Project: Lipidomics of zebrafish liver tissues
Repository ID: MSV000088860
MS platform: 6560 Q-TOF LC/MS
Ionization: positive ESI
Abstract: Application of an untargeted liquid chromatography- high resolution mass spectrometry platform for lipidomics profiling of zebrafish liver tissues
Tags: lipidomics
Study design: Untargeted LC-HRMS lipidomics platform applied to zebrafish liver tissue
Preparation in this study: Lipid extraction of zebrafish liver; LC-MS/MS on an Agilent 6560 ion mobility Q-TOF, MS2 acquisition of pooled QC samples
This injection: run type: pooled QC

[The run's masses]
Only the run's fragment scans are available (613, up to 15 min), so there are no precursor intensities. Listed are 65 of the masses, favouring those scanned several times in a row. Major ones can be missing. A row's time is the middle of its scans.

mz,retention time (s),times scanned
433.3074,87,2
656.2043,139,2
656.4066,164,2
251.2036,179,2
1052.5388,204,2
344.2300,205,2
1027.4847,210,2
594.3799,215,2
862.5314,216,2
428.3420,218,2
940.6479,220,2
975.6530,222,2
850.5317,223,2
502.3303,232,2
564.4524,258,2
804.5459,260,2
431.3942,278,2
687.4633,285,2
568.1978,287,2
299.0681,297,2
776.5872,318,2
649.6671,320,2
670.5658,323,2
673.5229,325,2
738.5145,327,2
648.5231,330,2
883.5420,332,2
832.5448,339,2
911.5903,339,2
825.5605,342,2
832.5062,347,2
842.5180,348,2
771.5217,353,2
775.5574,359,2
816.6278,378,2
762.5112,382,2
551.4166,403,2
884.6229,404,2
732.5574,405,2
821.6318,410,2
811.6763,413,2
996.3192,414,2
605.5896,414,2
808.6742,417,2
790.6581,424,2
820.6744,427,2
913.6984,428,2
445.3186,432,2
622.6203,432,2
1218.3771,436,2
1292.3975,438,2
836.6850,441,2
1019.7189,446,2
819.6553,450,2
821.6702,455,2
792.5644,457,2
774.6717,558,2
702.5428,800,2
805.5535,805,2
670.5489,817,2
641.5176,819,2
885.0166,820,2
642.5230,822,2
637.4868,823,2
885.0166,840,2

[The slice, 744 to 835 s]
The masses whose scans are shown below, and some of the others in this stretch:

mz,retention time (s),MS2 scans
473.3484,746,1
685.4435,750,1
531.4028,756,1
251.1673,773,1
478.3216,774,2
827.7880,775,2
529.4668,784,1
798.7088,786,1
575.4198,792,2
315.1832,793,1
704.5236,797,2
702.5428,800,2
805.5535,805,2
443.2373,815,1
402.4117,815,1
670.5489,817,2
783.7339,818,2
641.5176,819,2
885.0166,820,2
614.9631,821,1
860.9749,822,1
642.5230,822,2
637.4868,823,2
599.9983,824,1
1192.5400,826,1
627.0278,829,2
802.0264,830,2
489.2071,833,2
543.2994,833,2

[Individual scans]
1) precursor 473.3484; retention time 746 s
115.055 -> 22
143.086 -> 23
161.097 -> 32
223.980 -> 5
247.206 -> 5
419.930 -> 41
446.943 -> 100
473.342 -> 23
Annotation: Ion formula probably C24H50NaO7+. This ion alone may not settle the call. Some main peaks are unassigned, so the spectrum may be mixed.

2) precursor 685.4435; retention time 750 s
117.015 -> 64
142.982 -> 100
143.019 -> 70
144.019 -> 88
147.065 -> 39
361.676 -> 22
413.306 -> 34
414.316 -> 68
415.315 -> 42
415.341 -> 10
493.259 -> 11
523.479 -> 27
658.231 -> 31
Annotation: Ion formula probably C42H63NaO4P+. This ion alone may not settle the call.

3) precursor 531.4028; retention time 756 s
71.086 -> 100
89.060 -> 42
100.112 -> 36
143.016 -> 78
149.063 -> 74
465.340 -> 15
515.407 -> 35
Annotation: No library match. Ranked ion formulas (unconfirmed): C32H55N2O2S+ 0.58. Top candidate: [M+H]+ of C32H54N2O2S. Assuming C32H55N2O2S+: fragment formulas: 149.063 C6H13O2S+, 143.016 C6H7O2S+, 100.112 C6H14N+, 71.086 C5H11+.

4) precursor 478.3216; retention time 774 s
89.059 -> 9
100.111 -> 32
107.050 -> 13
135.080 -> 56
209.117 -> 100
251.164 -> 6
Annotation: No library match. Ranked ion formulas (unconfirmed): C27H44NO6+ 0.50. Assuming C27H44NO6+: fragments: 251.164 C15H23O3+, 209.117 C12H17O3+, 135.080 C9H11O+, 107.050 C7H7O+, 100.111 C6H14N+.

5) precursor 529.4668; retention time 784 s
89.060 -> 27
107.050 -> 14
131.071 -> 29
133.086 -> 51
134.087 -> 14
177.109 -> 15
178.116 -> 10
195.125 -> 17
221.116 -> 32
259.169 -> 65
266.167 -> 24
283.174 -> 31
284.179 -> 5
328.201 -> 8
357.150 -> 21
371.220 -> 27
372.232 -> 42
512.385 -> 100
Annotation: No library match. No formula scored well. Low-mass fragments fit 131.071 C6H11O3+, 107.050 C7H7O+, 89.060 C4H9O2+.

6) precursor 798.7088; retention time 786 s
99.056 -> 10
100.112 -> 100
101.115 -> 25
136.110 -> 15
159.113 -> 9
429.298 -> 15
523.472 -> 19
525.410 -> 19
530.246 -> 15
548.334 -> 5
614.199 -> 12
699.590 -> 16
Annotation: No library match. No formula scored well. Low-mass fragments fit 100.112 C6H14N+, 99.056 C4H7N2O+.

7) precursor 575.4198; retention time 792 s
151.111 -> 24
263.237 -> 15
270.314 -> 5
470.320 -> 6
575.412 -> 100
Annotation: Ion formula probably C29H60NaO9+. This ion alone may not settle the call.
Peak formulas, by exact mass:
- m/z 575.412 precursor
- m/z 263.237 C18H31O+
- m/z 151.111 C10H15O+

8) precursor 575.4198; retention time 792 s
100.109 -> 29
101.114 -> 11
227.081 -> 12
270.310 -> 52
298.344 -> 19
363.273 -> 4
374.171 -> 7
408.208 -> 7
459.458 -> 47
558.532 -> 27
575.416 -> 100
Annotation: Ion formula probably C29H60NaO9+. This ion alone may not settle the call. Some main peaks are unassigned, so the spectrum may be mixed.

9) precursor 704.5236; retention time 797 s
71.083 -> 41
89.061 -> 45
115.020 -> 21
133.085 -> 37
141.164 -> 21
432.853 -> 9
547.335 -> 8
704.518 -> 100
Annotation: Ion formula probably C34H74NO13+.
Ranked candidates for C34H70O13 [M+NH4]+:
- CCCCCCCCCCOCCOCCOCCOCCOCCOCCOCCOCCOCCOCCOCCOCCO (0.11)
- other (0.89)
Peak formulas, by exact mass:
- m/z 704.518 precursor
- m/z 547.335 C24H51O13+
- m/z 141.164 C10H21+
- m/z 133.085 C6H13O3+
- m/z 89.061 C4H9O2+

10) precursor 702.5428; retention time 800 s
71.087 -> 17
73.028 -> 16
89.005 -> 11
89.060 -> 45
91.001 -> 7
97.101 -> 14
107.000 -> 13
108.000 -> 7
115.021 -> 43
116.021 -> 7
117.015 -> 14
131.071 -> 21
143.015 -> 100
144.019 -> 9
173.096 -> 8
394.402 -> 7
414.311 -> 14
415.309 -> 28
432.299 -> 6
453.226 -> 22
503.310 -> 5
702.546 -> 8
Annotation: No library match. No formula scored well. Low-mass fragments fit 131.071 C6H11O3+, 97.101 C7H13+, 89.060 C4H9O2+, 73.028 C3H5O2+.

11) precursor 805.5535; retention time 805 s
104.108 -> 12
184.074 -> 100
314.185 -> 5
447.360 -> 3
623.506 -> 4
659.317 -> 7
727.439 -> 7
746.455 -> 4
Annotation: Tentatively the lipid SM 40:8;O4 (C45H77N2O8P, [M+H]+).
Peak formulas, by exact mass:
- m/z 184.074 C5H15NO4P+
- m/z 104.108 C5H14NO+

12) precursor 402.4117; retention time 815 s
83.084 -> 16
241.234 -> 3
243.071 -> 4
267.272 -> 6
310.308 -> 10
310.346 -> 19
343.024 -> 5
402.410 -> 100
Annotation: Composition C28H52N+; not identified further.

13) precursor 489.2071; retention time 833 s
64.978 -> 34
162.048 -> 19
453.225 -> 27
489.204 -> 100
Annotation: Ion formula probably C26H31ClN4NaO2+.
Peak formulas, by exact mass:
- m/z 489.204 precursor
- m/z 453.225 C26H30N4NaO2+ (loss of HCl)
- m/z 64.978 CH2ClO+

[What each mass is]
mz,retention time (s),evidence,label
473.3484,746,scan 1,tentatively C24H50NaO7+ (the spectrum may be mixed)
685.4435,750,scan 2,tentatively C42H63NaO4P+
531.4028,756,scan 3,unknown
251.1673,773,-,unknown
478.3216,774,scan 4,unknown
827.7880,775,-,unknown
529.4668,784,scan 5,unknown
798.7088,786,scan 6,unknown
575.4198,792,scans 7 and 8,tentatively C29H60NaO9+
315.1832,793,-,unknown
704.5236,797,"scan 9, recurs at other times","tentatively C34H74NO13+ (perhaps background, or a peak's tail)"
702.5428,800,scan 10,unknown
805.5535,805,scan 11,"tentatively SM 40:8;O4, C45H77N2O8P [M+H]+"
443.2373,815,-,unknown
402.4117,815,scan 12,probably C28H52N+
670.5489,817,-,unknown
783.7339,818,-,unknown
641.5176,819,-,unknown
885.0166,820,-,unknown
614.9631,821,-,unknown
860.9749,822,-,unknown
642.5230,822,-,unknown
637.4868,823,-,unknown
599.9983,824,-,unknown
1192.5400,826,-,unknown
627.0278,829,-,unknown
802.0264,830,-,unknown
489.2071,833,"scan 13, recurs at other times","tentatively C26H31ClN4NaO2+ (perhaps background, or a peak's tail)"
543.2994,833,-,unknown